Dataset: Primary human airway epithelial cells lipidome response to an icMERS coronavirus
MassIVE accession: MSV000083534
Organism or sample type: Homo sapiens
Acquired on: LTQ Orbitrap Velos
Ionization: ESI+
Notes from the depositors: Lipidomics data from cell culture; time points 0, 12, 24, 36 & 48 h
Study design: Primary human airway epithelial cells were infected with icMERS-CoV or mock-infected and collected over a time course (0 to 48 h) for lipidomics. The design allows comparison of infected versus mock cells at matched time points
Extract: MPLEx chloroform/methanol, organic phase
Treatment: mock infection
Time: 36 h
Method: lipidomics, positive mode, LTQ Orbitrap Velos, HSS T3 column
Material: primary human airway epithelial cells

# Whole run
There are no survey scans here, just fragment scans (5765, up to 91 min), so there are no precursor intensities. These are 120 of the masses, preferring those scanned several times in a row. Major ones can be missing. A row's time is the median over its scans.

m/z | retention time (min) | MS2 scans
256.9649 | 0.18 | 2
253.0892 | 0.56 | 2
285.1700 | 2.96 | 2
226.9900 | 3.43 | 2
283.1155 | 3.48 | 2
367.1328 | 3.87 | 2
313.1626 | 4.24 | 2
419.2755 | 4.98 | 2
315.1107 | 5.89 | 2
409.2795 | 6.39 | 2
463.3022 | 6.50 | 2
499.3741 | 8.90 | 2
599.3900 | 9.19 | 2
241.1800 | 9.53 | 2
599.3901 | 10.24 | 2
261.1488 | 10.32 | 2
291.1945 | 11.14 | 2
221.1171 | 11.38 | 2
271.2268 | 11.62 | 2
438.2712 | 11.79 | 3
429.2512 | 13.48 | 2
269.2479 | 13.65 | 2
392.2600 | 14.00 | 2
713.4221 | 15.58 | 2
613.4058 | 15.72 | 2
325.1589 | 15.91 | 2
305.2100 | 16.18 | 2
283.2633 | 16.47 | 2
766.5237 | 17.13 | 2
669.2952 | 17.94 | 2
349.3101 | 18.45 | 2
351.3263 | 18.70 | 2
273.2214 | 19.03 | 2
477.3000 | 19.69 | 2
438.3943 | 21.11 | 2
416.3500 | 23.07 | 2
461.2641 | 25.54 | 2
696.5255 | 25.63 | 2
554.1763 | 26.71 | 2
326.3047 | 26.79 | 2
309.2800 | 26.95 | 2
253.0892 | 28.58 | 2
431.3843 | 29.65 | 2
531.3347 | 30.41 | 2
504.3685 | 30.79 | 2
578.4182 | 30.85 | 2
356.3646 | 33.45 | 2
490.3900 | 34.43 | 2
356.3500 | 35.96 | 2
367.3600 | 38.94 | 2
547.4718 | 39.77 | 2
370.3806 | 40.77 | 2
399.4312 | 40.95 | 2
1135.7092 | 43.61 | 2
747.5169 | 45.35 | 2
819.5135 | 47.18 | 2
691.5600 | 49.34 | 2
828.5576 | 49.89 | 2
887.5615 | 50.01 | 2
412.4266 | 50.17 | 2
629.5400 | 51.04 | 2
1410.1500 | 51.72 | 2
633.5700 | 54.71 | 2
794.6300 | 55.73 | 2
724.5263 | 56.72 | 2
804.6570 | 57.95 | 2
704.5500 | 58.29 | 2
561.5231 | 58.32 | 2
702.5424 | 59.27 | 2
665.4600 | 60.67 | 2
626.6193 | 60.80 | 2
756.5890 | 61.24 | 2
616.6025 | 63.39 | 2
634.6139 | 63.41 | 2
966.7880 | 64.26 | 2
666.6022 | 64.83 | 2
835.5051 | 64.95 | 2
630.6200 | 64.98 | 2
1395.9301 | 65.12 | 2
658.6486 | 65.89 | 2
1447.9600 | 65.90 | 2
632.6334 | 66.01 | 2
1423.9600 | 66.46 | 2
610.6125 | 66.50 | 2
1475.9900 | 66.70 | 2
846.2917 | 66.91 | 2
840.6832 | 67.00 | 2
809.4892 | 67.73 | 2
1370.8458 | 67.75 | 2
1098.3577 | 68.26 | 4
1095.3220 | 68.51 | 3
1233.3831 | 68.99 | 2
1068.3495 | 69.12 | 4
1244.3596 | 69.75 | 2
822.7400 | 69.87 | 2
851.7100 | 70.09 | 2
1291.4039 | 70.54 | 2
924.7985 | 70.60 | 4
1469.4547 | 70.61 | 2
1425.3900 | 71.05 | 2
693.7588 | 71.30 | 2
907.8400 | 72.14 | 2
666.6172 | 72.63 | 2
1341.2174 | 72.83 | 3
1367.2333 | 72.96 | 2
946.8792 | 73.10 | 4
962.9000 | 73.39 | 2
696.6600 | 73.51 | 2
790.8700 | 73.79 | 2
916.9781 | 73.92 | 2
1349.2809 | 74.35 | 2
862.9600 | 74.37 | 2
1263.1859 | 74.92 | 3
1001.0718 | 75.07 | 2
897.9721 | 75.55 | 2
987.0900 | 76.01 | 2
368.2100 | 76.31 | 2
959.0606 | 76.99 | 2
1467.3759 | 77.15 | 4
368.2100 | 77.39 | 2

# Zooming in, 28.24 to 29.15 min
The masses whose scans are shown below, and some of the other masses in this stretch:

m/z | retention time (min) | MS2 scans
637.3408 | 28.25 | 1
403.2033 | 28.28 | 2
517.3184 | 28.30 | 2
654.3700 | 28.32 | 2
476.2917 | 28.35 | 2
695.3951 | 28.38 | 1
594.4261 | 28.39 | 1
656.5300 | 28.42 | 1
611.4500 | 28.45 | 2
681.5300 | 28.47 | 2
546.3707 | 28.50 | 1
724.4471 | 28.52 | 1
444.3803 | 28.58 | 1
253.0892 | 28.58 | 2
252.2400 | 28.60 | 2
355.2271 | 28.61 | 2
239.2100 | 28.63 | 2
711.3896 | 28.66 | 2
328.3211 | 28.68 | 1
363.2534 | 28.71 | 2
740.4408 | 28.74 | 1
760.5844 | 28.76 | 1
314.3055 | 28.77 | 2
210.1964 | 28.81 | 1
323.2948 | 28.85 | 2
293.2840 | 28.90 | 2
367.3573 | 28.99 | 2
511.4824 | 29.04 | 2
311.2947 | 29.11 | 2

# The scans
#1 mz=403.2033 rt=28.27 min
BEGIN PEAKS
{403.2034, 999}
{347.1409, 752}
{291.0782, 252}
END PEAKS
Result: Precursor loses C4H8 to 347.1409. Ion formula probably C23H32O4P+.
Ranked candidates for C23H31O4P [M+H]+:
Cc1cc2c(c(C(C)(C)C)c1)OP(=O)(O)Oc1c(cc(C)cc1C(C)(C)C)C2, p=0.16
something else, p=0.84

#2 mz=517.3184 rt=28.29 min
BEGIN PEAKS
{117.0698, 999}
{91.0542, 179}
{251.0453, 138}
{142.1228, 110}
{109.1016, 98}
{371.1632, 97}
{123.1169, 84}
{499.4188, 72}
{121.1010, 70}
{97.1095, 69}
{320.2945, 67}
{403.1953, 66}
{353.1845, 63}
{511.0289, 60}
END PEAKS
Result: Fragments with one fitting formula: 123.1169 C9H15+, 121.1010 C9H13+, 117.0698 C9H9+, 109.1016 C8H13+, 91.0542 C7H7+. Often a marker: 91.0542 (benzyl or tropylium); isomers are possible. Formula: undetermined. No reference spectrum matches.

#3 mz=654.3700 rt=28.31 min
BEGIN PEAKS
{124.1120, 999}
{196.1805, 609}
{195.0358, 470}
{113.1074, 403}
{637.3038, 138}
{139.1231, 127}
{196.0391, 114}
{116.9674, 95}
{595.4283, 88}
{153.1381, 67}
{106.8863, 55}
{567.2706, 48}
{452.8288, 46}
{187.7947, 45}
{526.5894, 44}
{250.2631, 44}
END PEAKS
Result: Fragments with one fitting formula: 139.1231 C8H15N2+, 124.1120 C8H14N+, 113.1074 C6H13N2+. Formula: undetermined. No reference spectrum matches.

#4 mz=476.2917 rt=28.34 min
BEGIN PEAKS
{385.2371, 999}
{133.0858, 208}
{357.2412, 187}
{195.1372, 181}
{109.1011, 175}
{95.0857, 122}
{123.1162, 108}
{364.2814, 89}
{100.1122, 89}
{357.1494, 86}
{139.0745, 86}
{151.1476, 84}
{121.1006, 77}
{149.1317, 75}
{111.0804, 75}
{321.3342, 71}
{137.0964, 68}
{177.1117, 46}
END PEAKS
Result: Fragments with one fitting formula: 151.1476 C11H19+, 109.1011 C8H13+, 100.1122 C6H14N+, 95.0857 C7H11+. Formula: undetermined. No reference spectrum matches.

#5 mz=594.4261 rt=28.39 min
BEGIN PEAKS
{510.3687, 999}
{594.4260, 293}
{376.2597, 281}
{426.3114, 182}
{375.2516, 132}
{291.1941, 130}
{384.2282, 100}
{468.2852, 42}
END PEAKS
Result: Formula candidates: C34H61NO5P+ 0.36. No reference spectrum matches.

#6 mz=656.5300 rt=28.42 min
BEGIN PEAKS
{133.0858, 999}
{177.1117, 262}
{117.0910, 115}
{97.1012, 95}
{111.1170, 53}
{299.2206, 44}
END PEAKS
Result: Assigned product ions: 299.2206 C17H31O4+, 117.0910 C6H13O2+, 111.1170 C8H15+, 97.1012 C7H13+. Tentatively CCCCCCCCCCCCCCCCOCCOCCOCCOCCOCCOCCOCCOCCOCCO or a related isomer (C34H70O10, [M+NH4]+). Likely class: Organooxygen compounds.

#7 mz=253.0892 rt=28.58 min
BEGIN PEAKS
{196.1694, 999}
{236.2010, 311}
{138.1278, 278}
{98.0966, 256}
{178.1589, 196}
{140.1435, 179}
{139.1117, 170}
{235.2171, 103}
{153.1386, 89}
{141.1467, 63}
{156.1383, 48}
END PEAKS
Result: Formula: undetermined. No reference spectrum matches.

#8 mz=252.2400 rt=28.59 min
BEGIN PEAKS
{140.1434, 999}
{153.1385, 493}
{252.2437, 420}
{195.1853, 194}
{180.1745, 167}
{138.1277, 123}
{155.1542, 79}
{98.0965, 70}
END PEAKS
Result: Formula: undetermined. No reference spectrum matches.

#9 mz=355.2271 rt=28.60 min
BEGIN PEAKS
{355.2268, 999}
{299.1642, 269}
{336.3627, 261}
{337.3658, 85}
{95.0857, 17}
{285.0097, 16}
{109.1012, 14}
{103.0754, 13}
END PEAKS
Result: Precursor loses C4H8 to 299.1642. Fragments with one fitting formula: 109.1012 C8H13+, 95.0857 C7H11+. Formula: undetermined. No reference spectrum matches.

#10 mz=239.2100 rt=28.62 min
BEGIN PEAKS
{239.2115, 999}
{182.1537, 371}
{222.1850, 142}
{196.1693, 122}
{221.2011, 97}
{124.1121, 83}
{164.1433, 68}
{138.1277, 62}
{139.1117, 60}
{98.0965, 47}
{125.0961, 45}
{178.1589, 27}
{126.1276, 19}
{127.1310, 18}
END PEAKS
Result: The ion is C14H27N2O+.

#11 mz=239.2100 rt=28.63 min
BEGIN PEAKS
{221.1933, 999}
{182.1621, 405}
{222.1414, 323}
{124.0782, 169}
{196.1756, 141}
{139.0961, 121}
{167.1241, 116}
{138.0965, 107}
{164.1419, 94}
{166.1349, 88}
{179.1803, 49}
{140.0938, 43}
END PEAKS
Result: The ion is C14H27N2O+. A better scan would help confirm this. Some main peaks are unassigned, so the spectrum may be mixed.

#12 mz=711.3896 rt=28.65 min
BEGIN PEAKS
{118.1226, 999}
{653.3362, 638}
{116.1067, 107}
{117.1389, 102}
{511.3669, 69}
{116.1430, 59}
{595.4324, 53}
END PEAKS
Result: Fragments with one fitting formula: 118.1226 C6H16NO+, 117.1389 C6H17N2+, 116.1430 C7H18N+. Formula: undetermined. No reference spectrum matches.

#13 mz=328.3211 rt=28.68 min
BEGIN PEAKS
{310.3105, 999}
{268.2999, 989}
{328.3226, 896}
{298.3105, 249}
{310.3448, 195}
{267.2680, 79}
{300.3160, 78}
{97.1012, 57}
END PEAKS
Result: Fragments: 310.3105 C20H40NO+, 298.3105 C19H40NO+, 268.2999 C18H38N+. C20H42NO2+; most likely C20H41NO2 as [M+H]+. No structure assigned.
Ranked candidates for C20H41NO2 [M+H]+:
N-[(2S,3R)-3-hydroxyoctadecan-2-yl]acetamide, CCCCCCCCCCCCCCCC(O)C(C)NC(C)=O, p=0.10
N-(18-hydroxyoctadecyl)acetamide, CC(=O)NCCCCCCCCCCCCCCCCCCO, p=0.07
NAE 18:0, CCCCCCCCCCCCCCCCCC(=O)NCCO, p=0.04
something else, p=0.79

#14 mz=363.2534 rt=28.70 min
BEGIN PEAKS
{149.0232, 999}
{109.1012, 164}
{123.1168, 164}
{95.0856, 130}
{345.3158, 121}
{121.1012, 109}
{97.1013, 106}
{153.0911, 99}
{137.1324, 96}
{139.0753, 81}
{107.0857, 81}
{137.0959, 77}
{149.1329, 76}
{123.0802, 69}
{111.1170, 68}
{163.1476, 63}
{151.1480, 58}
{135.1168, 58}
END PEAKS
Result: Assigned ions: 149.0232 C8H5O3+, 109.1012 C8H13+. C22H35O4+; most likely C22H34O4 as [M+H]+. No structure assigned.

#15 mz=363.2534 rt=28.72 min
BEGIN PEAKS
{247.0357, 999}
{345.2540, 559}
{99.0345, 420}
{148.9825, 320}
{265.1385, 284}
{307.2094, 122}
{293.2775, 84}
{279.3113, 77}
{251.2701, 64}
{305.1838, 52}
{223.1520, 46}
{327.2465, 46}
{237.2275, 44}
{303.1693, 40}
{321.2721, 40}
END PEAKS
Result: The ion is C22H35O4+. A better scan would help confirm this. Some main peaks are unassigned, so the spectrum may be mixed.

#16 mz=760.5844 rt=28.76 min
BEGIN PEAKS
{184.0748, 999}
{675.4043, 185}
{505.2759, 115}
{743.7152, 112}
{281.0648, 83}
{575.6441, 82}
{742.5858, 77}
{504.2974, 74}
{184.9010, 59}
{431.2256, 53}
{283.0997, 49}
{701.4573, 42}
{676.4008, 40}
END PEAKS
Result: [M+H]+ of PC 34:1, C42H82NO8P (rule-based lipid annotation).

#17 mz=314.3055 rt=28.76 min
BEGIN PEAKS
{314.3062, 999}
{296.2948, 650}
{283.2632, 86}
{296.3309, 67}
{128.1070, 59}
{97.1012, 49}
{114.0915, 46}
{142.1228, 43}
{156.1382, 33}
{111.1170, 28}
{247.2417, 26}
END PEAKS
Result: Fragments: 296.2948 C19H38NO+, 283.2632 C18H35O2+. C19H40NO2+; most likely C19H39NO2 as [M+H]+. No structure assigned.

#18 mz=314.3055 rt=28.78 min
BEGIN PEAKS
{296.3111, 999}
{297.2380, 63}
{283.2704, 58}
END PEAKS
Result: Ion formula probably C19H40NO2+. Some main peaks are unassigned, so the spectrum may be mixed.

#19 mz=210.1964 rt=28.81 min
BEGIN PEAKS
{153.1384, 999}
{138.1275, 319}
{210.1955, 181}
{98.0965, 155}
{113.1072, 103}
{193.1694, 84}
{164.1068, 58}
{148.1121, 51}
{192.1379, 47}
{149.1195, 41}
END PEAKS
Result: C12H24N3+; most likely C12H23N3 as [M+H]+. No structure assigned.

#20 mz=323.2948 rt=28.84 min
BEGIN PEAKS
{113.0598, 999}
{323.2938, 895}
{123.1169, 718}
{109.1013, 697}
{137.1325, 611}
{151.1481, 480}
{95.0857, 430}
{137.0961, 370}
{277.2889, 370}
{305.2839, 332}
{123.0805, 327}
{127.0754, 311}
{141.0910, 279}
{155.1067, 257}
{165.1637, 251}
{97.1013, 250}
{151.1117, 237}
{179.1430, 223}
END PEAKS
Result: Assigned product ions: 137.1325 C10H17+, 123.1169 C9H15+, 113.0598 C6H9O2+, 109.1013 C8H13+. C21H39O2+; most likely C21H38O2 as [M+H]+. No structure assigned.

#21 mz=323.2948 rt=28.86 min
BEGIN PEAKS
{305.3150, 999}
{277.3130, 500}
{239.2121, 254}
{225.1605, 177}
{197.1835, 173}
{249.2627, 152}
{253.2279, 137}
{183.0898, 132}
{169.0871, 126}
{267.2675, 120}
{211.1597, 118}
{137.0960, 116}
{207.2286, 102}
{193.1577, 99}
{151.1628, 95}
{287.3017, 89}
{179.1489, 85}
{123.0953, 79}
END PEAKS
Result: The ion is C21H39O2+. A better scan would help confirm this. Some main peaks are unassigned, so the spectrum may be mixed.

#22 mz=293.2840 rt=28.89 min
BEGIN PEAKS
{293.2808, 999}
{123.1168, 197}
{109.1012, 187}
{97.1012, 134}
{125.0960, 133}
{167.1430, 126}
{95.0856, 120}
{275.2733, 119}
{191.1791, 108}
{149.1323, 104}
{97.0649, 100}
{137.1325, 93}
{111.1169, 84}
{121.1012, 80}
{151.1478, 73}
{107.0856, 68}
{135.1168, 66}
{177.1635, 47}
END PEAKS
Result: Precursor loses H2O to 275.2733. Fragments with one fitting formula: 149.1323 C11H17+, 123.1168 C9H15+, 109.1012 C8H13+, 97.1012 C7H13+, 95.0856 C7H11+. Formula: undetermined. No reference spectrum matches.

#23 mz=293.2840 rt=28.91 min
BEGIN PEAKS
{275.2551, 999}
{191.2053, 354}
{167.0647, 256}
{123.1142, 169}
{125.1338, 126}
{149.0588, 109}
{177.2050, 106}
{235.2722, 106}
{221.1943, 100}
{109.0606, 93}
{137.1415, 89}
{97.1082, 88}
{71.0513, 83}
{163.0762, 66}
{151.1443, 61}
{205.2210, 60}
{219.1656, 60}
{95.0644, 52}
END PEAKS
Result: The ion is C20H37O+. A better scan would help confirm this. Some main peaks are unassigned, so the spectrum may be mixed.

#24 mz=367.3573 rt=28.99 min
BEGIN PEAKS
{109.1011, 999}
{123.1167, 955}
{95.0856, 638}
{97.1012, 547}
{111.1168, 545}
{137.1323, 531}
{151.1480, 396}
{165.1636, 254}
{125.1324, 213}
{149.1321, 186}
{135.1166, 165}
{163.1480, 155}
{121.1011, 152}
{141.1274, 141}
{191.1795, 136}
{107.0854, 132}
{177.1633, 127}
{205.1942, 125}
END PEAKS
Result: C24H47O2+; most likely C24H46O2 as [M+H]+. No structure assigned.

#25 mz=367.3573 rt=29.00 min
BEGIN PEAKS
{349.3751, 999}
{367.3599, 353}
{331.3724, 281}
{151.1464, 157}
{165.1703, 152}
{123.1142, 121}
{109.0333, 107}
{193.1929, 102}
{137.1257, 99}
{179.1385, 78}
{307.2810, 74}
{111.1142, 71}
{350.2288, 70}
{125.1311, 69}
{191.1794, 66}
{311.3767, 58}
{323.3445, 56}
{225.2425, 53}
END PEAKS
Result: Ion formula probably C24H47O2+. Some main peaks are unassigned, so the spectrum may be mixed.

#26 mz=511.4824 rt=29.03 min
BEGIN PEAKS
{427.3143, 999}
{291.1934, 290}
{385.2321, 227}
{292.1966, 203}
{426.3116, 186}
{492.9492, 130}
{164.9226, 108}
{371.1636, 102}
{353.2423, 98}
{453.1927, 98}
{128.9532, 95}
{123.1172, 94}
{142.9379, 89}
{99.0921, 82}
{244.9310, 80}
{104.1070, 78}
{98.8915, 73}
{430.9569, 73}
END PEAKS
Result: Fragments with one fitting formula: 123.1172 C9H15+, 104.1070 C5H14NO+, 99.0921 C5H11N2+. Formula: undetermined. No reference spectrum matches.

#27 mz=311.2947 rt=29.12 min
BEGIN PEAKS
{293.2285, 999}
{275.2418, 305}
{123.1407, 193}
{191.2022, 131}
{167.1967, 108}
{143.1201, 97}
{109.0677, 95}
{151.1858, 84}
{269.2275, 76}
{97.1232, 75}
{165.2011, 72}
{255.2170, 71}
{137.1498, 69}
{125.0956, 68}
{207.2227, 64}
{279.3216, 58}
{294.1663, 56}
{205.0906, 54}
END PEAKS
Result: Ion formula probably C20H39O2+. Some main peaks are unassigned, so the spectrum may be mixed.

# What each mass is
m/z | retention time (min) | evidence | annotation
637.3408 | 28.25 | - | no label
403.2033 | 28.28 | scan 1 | tentatively C23H32O4P+
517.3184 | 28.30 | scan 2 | no label
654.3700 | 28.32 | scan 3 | no label
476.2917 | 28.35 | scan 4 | no label
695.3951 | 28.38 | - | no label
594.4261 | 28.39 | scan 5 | no label
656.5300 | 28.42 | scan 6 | tentatively CCCCCCCCCCCCCCCCOCCOCCOCCOCCOCCOCCOCCOCCOCCO or an isomer, C34H70O10 [M+NH4]+, usually a lab contaminant
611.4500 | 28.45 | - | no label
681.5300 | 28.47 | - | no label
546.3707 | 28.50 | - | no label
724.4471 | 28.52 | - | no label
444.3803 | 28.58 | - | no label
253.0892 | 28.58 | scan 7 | no label
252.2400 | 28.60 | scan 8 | no label
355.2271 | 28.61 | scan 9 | no label
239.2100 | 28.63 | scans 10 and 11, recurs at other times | C14H27N2O+ (perhaps background, or a peak's tail)
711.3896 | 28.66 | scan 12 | no label
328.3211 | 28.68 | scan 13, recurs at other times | probably C20H41NO2 [M+H]+ (perhaps background, or a peak's tail)
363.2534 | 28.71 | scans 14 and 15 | probably C22H34O4 [M+H]+
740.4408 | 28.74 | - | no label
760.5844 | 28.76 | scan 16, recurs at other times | PC 34:1, C42H82NO8P [M+H]+ (perhaps background, or a peak's tail)
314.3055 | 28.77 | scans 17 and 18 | probably C19H39NO2 [M+H]+
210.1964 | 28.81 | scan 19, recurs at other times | probably C12H23N3 [M+H]+ (perhaps background, or a peak's tail)
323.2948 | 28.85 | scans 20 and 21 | probably C21H38O2 [M+H]+
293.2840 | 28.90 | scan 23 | probably C20H37O+ (the spectrum may be mixed)
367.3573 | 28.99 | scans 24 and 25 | probably C24H46O2 [M+H]+
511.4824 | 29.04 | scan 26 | no label
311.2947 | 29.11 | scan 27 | tentatively C20H39O2+ (the spectrum may be mixed)